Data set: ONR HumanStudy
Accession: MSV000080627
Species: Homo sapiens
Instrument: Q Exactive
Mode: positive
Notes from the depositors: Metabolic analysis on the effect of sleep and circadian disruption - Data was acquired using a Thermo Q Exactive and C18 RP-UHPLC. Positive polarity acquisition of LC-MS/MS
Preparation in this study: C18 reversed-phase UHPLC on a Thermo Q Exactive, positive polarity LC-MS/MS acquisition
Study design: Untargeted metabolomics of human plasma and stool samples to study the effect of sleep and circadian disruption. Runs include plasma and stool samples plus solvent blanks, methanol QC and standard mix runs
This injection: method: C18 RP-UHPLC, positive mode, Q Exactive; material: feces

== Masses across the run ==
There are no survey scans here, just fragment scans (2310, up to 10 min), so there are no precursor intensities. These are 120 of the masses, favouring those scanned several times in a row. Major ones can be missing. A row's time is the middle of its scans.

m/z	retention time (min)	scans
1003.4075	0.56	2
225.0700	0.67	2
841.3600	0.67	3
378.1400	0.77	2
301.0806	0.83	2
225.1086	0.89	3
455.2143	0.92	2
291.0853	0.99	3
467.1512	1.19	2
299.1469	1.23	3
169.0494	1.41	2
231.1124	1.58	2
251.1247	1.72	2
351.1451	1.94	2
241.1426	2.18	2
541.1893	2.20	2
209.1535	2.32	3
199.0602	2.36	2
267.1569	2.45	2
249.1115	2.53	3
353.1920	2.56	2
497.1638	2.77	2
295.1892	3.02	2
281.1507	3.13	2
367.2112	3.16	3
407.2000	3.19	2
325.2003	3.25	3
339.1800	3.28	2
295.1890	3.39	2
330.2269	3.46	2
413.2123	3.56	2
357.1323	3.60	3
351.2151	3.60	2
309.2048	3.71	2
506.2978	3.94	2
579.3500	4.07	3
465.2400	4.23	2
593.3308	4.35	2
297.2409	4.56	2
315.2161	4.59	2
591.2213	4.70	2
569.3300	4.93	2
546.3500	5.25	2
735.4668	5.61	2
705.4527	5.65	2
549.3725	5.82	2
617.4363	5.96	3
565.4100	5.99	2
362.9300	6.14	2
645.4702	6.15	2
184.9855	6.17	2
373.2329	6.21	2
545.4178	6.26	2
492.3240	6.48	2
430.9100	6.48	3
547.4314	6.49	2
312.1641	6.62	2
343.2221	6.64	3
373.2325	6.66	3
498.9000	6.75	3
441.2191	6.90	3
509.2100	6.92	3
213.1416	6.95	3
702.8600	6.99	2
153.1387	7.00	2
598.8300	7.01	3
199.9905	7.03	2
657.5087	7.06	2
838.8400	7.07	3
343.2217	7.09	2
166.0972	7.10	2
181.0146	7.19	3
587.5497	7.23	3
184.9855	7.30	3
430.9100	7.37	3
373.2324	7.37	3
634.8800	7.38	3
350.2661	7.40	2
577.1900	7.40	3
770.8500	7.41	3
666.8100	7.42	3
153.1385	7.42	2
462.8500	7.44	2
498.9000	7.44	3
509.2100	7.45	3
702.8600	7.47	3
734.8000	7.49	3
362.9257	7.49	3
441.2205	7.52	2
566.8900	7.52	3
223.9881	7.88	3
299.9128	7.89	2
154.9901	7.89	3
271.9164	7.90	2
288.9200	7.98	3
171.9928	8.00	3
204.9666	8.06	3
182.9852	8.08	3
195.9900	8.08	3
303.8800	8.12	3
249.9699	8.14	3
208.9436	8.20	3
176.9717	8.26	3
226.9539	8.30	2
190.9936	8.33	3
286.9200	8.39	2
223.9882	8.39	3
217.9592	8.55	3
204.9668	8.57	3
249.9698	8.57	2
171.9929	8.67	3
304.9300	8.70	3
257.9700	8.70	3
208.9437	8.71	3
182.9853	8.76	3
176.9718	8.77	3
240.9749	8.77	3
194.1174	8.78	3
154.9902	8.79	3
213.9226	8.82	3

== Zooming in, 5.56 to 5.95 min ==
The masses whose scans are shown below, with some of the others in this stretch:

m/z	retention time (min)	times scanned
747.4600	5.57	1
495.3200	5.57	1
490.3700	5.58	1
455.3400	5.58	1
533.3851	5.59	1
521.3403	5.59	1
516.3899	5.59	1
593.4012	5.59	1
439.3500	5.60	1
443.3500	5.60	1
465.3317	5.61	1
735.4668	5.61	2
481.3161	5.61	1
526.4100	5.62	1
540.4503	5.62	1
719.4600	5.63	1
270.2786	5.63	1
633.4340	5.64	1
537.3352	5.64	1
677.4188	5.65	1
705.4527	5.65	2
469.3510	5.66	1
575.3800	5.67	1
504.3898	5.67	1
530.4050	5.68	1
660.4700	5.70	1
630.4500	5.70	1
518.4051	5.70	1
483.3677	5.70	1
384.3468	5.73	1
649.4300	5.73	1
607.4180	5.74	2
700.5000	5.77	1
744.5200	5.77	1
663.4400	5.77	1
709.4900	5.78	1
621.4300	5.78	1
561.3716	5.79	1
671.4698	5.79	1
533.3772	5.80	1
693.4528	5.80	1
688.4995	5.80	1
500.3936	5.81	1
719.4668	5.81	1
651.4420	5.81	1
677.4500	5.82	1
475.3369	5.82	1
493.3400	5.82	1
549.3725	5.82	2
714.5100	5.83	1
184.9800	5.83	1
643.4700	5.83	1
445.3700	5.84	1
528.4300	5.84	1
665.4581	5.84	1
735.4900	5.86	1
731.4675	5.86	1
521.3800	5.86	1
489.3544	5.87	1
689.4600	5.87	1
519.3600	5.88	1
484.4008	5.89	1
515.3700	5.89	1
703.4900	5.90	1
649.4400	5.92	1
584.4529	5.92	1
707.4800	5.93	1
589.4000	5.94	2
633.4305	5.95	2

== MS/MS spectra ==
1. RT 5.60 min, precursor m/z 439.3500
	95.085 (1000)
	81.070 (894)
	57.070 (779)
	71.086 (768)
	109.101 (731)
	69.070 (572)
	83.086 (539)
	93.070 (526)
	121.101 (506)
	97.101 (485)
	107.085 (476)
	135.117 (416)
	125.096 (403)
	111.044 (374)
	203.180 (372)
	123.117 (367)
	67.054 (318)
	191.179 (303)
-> Low-mass fragments fit 135.117 C10H15+, 123.117 C9H15+, 121.101 C9H13+, 109.101 C8H13+, 107.085 C8H11+, 97.101 C7H13+, 95.085 C7H11+, 93.070 C7H9+, 83.086 C6H11+, 81.070 C6H9+, 71.086 C5H11+, 69.070 C5H9+, 67.054 C5H7+, 57.070 C4H9+.

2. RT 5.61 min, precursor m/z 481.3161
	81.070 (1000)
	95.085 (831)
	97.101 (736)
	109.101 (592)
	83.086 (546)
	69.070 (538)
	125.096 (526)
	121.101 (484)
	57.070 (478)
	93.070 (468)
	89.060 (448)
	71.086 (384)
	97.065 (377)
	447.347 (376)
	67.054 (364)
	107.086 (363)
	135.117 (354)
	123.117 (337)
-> Tentative composition C25H46NaO7+. This scan alone may not settle the call.
Peaks:
57.070 C4H9+
67.054 C5H7+
69.070 C5H9+
71.086 C5H11+
81.070 C6H9+
83.086 C6H11+
93.070 C7H9+
95.085 C7H11+
97.065 C6H9O+
97.101 C7H13+
107.086 C8H11+
109.101 C8H13+
121.101 C9H13+
123.117 C9H15+
135.117 C10H15+

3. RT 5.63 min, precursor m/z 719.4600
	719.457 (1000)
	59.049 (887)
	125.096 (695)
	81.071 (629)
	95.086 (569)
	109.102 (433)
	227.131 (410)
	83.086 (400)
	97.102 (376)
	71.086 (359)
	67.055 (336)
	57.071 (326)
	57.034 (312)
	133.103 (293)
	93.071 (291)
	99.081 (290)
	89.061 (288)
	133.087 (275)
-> Low-mass fragments fit 99.081 C6H11O+, 97.102 C7H13+, 95.086 C7H11+, 93.071 C7H9+, 89.061 C4H9O2+, 83.086 C6H11+, 81.071 C6H9+, 71.086 C5H11+, 67.055 C5H7+, 59.049 C3H7O+, 57.071 C4H9+, 57.034 C3H5O+.

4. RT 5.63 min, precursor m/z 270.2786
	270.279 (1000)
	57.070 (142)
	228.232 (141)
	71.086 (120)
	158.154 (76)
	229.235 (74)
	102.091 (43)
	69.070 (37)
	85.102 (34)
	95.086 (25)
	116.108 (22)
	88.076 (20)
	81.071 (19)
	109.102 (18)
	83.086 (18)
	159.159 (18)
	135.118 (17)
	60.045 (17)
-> Ion C17H36NO+, likely [M+H]+ of C17H35NO; structure open.
Peaks:
57.070 C4H9+
60.045 C2H6NO+
69.070 C5H9+
71.086 C5H11+
81.071 C6H9+
83.086 C6H11+
85.102 C6H13+
88.076 C4H10NO+
95.086 C7H11+
102.091 C5H12NO+
109.102 C8H13+
116.108 C6H14NO+
158.154 C9H20NO+
228.232 C14H30NO+ (C3H6 lost)
270.279 precursor

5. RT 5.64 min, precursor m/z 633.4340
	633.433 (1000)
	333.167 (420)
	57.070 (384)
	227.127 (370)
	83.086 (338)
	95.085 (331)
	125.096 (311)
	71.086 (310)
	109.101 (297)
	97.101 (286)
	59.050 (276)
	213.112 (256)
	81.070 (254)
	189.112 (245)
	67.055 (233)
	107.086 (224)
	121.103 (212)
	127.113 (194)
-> Tentative composition C35H62NaO8+. This ion alone may not settle the call.
Peaks:
57.070 C4H9+
59.050 C3H7O+
67.055 C5H7+
71.086 C5H11+
81.070 C6H9+
83.086 C6H11+
95.085 C7H11+
97.101 C7H13+
107.086 C8H11+
109.101 C8H13+
189.112 C9H17O4+
213.112 C11H17O4+
227.127 C12H19O4+
333.167 C17H26NaO5+
633.433 precursor

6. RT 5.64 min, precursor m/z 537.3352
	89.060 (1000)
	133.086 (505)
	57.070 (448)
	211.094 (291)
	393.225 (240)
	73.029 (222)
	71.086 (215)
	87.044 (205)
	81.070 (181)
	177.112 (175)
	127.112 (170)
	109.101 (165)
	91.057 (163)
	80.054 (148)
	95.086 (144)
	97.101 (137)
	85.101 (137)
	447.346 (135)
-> Tentative composition C28H50NaO8+.
Peaks:
57.070 C4H9+
71.086 C5H11+
73.029 C3H5O2+
81.070 C6H9+
85.101 C6H13+
87.044 C4H7O2+
95.086 C7H11+
97.101 C7H13+
109.101 C8H13+
127.112 C8H15O+
211.094 C9H16NaO4+
393.225 C20H34NaO6+

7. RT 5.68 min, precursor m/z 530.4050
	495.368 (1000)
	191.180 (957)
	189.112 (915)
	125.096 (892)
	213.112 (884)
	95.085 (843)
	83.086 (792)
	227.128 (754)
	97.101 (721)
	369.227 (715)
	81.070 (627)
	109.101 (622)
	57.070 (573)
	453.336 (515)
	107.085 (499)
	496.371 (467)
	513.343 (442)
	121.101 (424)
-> Tentative composition C29H56NO7+. This scan alone may not settle the call.
Peaks:
57.070 C4H9+
81.070 C6H9+
83.086 C6H11+
95.085 C7H11+
97.101 C7H13+
107.085 C8H11+
109.101 C8H13+
121.101 C9H13+
189.112 C9H17O4+
191.180 C14H23+
213.112 C11H17O4+
227.128 C12H19O4+
495.368 C29H51O6+ (H2O + NH3 lost)

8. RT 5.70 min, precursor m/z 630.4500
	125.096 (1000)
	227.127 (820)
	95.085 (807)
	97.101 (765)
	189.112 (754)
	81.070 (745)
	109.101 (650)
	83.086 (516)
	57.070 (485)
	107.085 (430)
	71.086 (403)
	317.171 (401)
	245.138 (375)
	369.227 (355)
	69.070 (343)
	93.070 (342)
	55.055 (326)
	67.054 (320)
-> Low-mass fragments fit 109.101 C8H13+, 107.085 C8H11+, 97.101 C7H13+, 95.085 C7H11+, 93.070 C7H9+, 83.086 C6H11+, 81.070 C6H9+, 71.086 C5H11+, 69.070 C5H9+, 67.054 C5H7+, 57.070 C4H9+, 55.055 C4H7+. Tentative formulas, best first: C34H65NO7P+, score 0.39.

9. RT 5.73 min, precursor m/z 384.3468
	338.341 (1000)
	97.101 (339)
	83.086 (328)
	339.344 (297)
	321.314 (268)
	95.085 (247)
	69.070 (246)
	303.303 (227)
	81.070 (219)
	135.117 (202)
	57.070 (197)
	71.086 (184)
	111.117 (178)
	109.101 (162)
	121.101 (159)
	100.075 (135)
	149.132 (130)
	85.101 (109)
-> Ion C23H46NO3+, likely [M+H]+ of C23H45NO3; structure open.
Structure candidates for C23H45NO3 [M+H]+, most likely first:
23-amino-23-oxotricosanoic acid, NC(=O)CCCCCCCCCCCCCCCCCCCCCC(=O)O, p=14%
not listed, p=86%
Peaks:
57.070 C4H9+
69.070 C5H9+
71.086 C5H11+
81.070 C6H9+
83.086 C6H11+
85.101 C6H13+
95.085 C7H11+
97.101 C7H13+
100.075 C5H10NO+
109.101 C8H13+
111.117 C8H15+
121.101 C9H13+
135.117 C10H15+
149.132 C11H17+
303.303 C22H39+
321.314 C22H41O+ (CH5NO2 lost)
338.341 C22H44NO+ (CH2O2 lost)

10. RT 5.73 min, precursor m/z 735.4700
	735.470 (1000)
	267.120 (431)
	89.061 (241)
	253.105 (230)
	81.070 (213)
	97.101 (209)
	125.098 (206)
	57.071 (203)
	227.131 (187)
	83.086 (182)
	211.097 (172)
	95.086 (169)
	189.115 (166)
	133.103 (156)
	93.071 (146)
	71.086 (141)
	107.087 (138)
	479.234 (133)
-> Low-mass fragments fit 107.087 C8H11+, 97.101 C7H13+, 95.086 C7H11+, 93.071 C7H9+, 89.061 C4H9O2+, 83.086 C6H11+, 81.070 C6H9+, 71.086 C5H11+, 57.071 C4H9+.

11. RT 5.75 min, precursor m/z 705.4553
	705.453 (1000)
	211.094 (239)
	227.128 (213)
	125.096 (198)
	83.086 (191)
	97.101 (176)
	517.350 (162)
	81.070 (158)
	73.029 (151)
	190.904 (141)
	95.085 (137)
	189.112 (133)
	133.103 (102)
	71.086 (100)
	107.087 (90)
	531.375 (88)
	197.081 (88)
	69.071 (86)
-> Tentative composition C38H66NaO10+.
Peaks:
69.071 C5H9+
71.086 C5H11+
73.029 C3H5O2+
81.070 C6H9+
83.086 C6H11+
95.085 C7H11+
97.101 C7H13+
107.087 C8H11+
189.112 C9H17O4+
197.081 C10H13O4+
211.094 C9H16NaO4+
227.128 C12H19O4+
705.453 precursor

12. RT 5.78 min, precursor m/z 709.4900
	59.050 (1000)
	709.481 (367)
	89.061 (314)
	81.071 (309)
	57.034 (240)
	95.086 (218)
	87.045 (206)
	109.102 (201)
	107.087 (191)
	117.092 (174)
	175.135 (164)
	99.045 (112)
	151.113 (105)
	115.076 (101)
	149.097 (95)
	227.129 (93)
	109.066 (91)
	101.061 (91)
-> Low-mass fragments fit 149.097 C10H13O+, 117.092 C6H13O2+, 115.076 C6H11O2+, 109.066 C7H9O+, 107.087 C8H11+, 101.061 C5H9O2+, 99.045 C5H7O2+, 95.086 C7H11+, 89.061 C4H9O2+, 87.045 C4H7O2+, 81.071 C6H9+, 59.050 C3H7O+, 57.034 C3H5O+.

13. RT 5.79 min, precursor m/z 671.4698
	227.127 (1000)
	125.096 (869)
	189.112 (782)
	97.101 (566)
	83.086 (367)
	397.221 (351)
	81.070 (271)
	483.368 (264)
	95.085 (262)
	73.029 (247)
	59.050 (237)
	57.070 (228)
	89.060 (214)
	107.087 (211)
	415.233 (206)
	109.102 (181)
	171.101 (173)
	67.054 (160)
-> Tentative composition C37H67O10+.
Peaks:
57.070 C4H9+
59.050 C3H7O+
67.054 C5H7+
73.029 C3H5O2+
81.070 C6H9+
83.086 C6H11+
95.085 C7H11+
97.101 C7H13+
107.087 C8H11+
171.101 C9H15O3+
189.112 C9H17O4+
227.127 C12H19O4+
397.221 C21H33O7+
415.233 C21H35O8+
483.368 C28H51O6+

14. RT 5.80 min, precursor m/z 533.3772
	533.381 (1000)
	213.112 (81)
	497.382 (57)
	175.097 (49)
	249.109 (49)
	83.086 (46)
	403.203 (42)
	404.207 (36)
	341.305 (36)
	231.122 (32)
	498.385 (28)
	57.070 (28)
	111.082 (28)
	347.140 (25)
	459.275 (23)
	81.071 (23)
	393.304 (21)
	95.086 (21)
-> Low-mass fragments fit 95.086 C7H11+, 83.086 C6H11+, 81.071 C6H9+, 57.070 C4H9+.

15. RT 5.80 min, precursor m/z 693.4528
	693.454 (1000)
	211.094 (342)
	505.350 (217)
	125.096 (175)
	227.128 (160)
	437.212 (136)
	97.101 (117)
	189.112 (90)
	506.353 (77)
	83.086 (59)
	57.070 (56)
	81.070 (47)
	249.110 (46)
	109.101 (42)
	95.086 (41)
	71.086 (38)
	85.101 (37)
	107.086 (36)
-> Tentative composition C37H66NaO10+.
Peaks:
57.070 C4H9+
71.086 C5H11+
81.070 C6H9+
83.086 C6H11+
85.101 C6H13+
95.086 C7H11+
97.101 C7H13+
107.086 C8H11+
109.101 C8H13+
189.112 C9H17O4+
211.094 C9H16NaO4+
227.128 C12H19O4+
249.110 C12H18NaO4+
437.212 C21H34NaO8+
693.454 precursor

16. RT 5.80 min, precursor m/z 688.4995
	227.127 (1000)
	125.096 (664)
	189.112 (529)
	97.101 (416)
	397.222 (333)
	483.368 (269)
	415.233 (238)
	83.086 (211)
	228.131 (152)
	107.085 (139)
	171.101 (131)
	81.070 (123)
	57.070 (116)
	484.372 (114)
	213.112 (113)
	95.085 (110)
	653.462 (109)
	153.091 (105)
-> Tentative composition C37H70NO10+.
Peaks:
57.070 C4H9+
81.070 C6H9+
83.086 C6H11+
95.085 C7H11+
97.101 C7H13+
107.085 C8H11+
153.091 C9H13O2+
171.101 C9H15O3+
189.112 C9H17O4+
213.112 C11H17O4+
227.127 C12H19O4+
415.233 C21H35O8+
483.368 C28H51O6+
653.462 C37H65O9+ (H2O + NH3 lost)

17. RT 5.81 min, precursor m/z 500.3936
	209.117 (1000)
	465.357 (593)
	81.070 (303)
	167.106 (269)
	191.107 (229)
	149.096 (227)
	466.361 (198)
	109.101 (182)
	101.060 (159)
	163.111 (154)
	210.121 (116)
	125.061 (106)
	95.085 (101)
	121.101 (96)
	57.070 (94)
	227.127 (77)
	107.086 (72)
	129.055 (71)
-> Ion C28H54NO6+, likely [M+NH4]+ of C28H50O6; structure open. This scan alone may not settle the call.
Peaks:
57.070 C4H9+
81.070 C6H9+
95.085 C7H11+
101.060 C5H9O2+
107.086 C8H11+
109.101 C8H13+
121.101 C9H13+
129.055 C6H9O3+
149.096 C10H13O+
163.111 C11H15O+
167.106 C10H15O2+
191.107 C12H15O2+
209.117 C12H17O3+
227.127 C12H19O4+
465.357 C28H49O5+ (H2O + NH3 lost)

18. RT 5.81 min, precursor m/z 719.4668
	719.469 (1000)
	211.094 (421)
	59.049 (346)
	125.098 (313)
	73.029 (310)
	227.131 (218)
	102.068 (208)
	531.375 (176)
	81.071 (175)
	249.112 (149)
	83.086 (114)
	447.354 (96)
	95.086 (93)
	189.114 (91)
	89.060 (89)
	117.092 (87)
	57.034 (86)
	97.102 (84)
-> Tentative composition C39H68NaO10+.
Peaks:
57.034 C3H5O+
59.049 C3H7O+
73.029 C3H5O2+
81.071 C6H9+
83.086 C6H11+
95.086 C7H11+
97.102 C7H13+
117.092 C6H13O2+
211.094 C9H16NaO4+
249.112 C14H17O4+
719.469 precursor

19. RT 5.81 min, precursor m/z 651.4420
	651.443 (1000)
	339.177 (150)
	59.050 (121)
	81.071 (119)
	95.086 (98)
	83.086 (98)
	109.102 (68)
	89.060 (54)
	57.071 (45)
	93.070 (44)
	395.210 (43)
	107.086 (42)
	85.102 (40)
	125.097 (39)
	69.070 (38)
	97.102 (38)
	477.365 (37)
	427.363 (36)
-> Tentative composition C35H64NaO9+.
Peaks:
57.071 C4H9+
59.050 C3H7O+
69.070 C5H9+
81.071 C6H9+
83.086 C6H11+
85.102 C6H13+
93.070 C7H9+
95.086 C7H11+
97.102 C7H13+
107.086 C8H11+
109.102 C8H13+
339.177 C16H28NaO6+
651.443 precursor

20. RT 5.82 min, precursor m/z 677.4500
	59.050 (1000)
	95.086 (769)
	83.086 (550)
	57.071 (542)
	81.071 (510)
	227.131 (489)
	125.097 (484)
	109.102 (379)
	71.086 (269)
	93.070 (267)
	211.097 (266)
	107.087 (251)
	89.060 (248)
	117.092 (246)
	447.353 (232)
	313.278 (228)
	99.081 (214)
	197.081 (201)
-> Low-mass fragments fit 109.102 C8H13+, 107.087 C8H11+, 99.081 C6H11O+, 95.086 C7H11+, 93.070 C7H9+, 89.060 C4H9O2+, 83.086 C6H11+, 81.071 C6H9+, 71.086 C5H11+, 59.050 C3H7O+, 57.071 C4H9+.

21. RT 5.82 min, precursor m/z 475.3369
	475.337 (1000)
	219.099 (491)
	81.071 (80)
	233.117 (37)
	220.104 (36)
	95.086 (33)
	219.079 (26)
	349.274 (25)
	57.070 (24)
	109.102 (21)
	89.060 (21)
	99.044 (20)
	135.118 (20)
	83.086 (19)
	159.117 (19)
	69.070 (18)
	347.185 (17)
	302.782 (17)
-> Low-mass fragments fit 95.086 C7H11+, 81.071 C6H9+. Tentative formulas, best first: C24H47N2O7+, score 0.22.

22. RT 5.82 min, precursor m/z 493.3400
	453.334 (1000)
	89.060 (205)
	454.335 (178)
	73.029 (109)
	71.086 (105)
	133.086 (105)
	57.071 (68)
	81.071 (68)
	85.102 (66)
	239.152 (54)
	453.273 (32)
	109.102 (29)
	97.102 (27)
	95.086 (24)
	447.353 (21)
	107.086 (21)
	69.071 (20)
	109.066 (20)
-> Low-mass fragments fit 89.060 C4H9O2+, 85.102 C6H13+, 81.071 C6H9+, 73.029 C3H5O2+, 71.086 C5H11+, 57.071 C4H9+.

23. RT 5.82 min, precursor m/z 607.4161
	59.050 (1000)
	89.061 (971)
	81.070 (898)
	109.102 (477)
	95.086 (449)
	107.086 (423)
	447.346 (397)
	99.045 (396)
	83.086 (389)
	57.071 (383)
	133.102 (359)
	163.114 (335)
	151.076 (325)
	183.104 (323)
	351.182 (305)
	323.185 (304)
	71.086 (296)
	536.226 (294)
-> Low-mass fragments fit 133.102 C10H13+, 109.102 C8H13+, 107.086 C8H11+, 99.045 C5H7O2+, 95.086 C7H11+, 89.061 C4H9O2+, 83.086 C6H11+, 81.070 C6H9+, 71.086 C5H11+, 59.050 C3H7O+, 57.071 C4H9+.

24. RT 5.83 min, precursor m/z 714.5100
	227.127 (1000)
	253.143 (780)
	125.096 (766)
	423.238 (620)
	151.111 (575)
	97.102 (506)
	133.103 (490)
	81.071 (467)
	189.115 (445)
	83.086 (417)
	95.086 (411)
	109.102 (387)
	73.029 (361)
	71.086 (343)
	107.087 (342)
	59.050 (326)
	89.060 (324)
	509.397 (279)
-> Tentative composition C39H72NO10+. This scan alone may not settle the call.
Peaks:
59.050 C3H7O+
71.086 C5H11+
73.029 C3H5O2+
81.071 C6H9+
83.086 C6H11+
95.086 C7H11+
97.102 C7H13+
107.087 C8H11+
151.111 C10H15O+
189.115 C12H15NO+•
227.127 C12H19O4+
253.143 C14H21O4+

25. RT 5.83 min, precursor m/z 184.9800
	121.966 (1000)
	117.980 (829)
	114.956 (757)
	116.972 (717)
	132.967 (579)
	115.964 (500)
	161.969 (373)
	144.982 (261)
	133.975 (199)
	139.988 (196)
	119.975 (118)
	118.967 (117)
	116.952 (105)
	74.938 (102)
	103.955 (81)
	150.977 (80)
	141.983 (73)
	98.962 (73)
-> Likely inorganic or metal-containing ion.

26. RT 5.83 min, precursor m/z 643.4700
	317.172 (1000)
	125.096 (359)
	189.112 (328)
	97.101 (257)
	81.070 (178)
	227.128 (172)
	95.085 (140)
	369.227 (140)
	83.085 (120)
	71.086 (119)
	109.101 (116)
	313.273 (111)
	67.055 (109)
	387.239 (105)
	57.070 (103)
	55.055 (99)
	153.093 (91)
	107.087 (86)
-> Low-mass fragments fit 109.101 C8H13+, 97.101 C7H13+, 95.085 C7H11+, 83.085 C6H11+, 81.070 C6H9+, 71.086 C5H11+, 67.055 C5H7+, 57.070 C4H9+, 55.055 C4H7+. Tentative formulas, best first: C38H63N2O6+, score 0.10.

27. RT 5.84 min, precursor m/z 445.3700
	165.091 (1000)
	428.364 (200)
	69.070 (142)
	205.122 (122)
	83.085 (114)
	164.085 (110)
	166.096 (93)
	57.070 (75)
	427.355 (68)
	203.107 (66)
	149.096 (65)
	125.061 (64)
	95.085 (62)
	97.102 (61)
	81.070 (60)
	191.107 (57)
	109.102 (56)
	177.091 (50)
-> Ion C29H49O3+, likely [M+H]+ of C29H48O3; structure open. Likely class: Prenol lipids.
Structure candidates for C29H48O3 [M+H]+, most likely first:
Cc1c(C)c2c(c(C)c1O)CC(=O)C(C)(CCCC(C)CCCC(C)CCCC(C)C)O2, p=17%
Cc1c(C)c2c(c(C)c1O)CCC(C)(CCCC(C)CCCC(C)CCCC1(C)CO1)O2 (in silico), p=6%
not listed, p=77%
Peaks:
57.070 C4H9+
69.070 C5H9+
81.070 C6H9+
83.085 C6H11+
95.085 C7H11+
97.102 C7H13+
109.102 C8H13+
149.096 C10H13O+
165.091 C10H13O2+
177.091 C11H13O2+
191.107 C12H15O2+
203.107 C13H15O2+
205.122 C13H17O2+
427.355 C29H47O2+ (H2O lost)
428.364 C29H48O2+•

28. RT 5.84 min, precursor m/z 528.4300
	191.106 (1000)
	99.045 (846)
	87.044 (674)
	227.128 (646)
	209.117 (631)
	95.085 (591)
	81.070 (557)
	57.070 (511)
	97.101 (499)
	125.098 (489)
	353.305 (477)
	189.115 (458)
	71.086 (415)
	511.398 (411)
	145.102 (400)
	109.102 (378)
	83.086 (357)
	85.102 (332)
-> Tentative composition C30H58NO6+.
Peaks:
57.070 C4H9+
71.086 C5H11+
81.070 C6H9+
83.086 C6H11+
85.102 C6H13+
87.044 C4H7O2+
95.085 C7H11+
97.101 C7H13+
99.045 C5H7O2+
109.102 C8H13+
145.102 C11H13+
189.115 C12H15NO+•
191.106 C12H15O2+
209.117 C12H17O3+
227.128 C12H19O4+
353.305 C22H41O3+
511.398 C30H55O6+ (NH3 lost)

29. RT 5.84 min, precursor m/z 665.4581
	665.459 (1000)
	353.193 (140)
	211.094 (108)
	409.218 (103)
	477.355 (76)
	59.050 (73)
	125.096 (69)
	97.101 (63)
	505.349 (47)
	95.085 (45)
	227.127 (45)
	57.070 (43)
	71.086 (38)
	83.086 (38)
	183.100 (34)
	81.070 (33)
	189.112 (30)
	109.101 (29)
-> Tentative composition C36H66NaO9+.
Peaks:
57.070 C4H9+
59.050 C3H7O+
71.086 C5H11+
81.070 C6H9+
83.086 C6H11+
95.085 C7H11+
97.101 C7H13+
109.101 C8H13+
183.100 C8H16NaO3+
189.112 C9H17O4+
211.094 C9H16NaO4+
227.127 C12H19O4+
353.193 C17H30NaO6+
409.218 C20H34NaO7+
505.349 C28H50NaO6+
665.459 precursor

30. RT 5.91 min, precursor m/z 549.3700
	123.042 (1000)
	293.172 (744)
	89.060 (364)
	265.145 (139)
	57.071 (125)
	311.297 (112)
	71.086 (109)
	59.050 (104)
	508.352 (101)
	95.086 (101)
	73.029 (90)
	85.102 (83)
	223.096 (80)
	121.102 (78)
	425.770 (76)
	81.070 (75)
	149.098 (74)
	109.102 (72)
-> Low-mass fragments fit 121.102 C9H13+, 109.102 C8H13+, 95.086 C7H11+, 89.060 C4H9O2+, 85.102 C6H13+, 81.070 C6H9+, 73.029 C3H5O2+, 71.086 C5H11+, 59.050 C3H7O+, 57.071 C4H9+.

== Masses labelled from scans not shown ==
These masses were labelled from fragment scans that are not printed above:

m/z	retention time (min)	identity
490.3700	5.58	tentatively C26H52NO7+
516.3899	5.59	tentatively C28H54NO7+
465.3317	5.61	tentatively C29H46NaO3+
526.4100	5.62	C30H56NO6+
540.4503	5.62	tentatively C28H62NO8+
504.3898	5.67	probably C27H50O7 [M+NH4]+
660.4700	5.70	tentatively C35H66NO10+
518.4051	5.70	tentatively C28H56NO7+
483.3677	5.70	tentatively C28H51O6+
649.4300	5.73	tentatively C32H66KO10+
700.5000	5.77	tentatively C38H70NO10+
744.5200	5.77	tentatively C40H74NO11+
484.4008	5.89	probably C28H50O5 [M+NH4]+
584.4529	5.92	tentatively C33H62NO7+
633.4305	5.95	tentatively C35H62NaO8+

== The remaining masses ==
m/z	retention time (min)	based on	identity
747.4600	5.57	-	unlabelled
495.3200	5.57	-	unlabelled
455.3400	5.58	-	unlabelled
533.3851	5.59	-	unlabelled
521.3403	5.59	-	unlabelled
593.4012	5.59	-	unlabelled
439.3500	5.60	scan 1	unlabelled
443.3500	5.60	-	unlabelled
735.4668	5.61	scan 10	unlabelled
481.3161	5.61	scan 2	tentatively C25H46NaO7+
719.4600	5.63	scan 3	unlabelled
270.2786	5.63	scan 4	probably C17H35NO [M+H]+
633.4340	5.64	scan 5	tentatively C35H62NaO8+
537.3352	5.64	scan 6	tentatively C28H50NaO8+
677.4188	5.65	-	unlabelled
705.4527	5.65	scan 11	tentatively C38H66NaO10+
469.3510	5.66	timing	probably [M+H-H2O]+ of the molecule that gives 504.3898 (C27H50O7)
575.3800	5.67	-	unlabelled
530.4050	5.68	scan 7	tentatively C29H56NO7+
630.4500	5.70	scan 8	unlabelled
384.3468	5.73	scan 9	probably C23H45NO3 [M+H]+
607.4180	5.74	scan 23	unlabelled
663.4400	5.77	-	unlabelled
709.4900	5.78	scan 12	unlabelled
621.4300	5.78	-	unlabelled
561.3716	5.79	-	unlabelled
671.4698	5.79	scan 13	tentatively C37H67O10+
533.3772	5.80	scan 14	unlabelled
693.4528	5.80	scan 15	tentatively C37H66NaO10+
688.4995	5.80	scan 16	tentatively C37H70NO10+
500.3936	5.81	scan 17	probably C28H50O6 [M+NH4]+
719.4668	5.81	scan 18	tentatively C39H68NaO10+
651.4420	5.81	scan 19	tentatively C35H64NaO9+
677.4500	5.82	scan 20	unlabelled
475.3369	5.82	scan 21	unlabelled
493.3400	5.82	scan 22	unlabelled
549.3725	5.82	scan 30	unlabelled
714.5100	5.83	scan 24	tentatively C39H72NO10+
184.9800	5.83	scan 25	probably an inorganic or metal-containing ion
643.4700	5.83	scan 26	unlabelled
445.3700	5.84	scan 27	probably C29H48O3 [M+H]+
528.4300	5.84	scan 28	tentatively C30H58NO6+
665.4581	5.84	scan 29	tentatively C36H66NaO9+
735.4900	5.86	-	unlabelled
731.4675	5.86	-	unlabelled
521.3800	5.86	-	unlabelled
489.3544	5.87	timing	probably [M+Na]+ of the molecule that gives 484.4008 (C28H50O5)
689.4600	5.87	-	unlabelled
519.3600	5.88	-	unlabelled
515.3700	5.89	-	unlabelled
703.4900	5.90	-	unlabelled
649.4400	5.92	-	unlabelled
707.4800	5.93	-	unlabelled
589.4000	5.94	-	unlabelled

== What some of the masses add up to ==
- At 5.67 min, 2 masses probably come from one molecule, C27H50O7: 504.3898 [M+NH4]+ and 469.3510 [M+H-H2O]+.
- At 5.89 min, 2 masses probably come from one molecule, C28H50O5: 484.4008 [M+NH4]+ and 489.3544 [M+Na]+.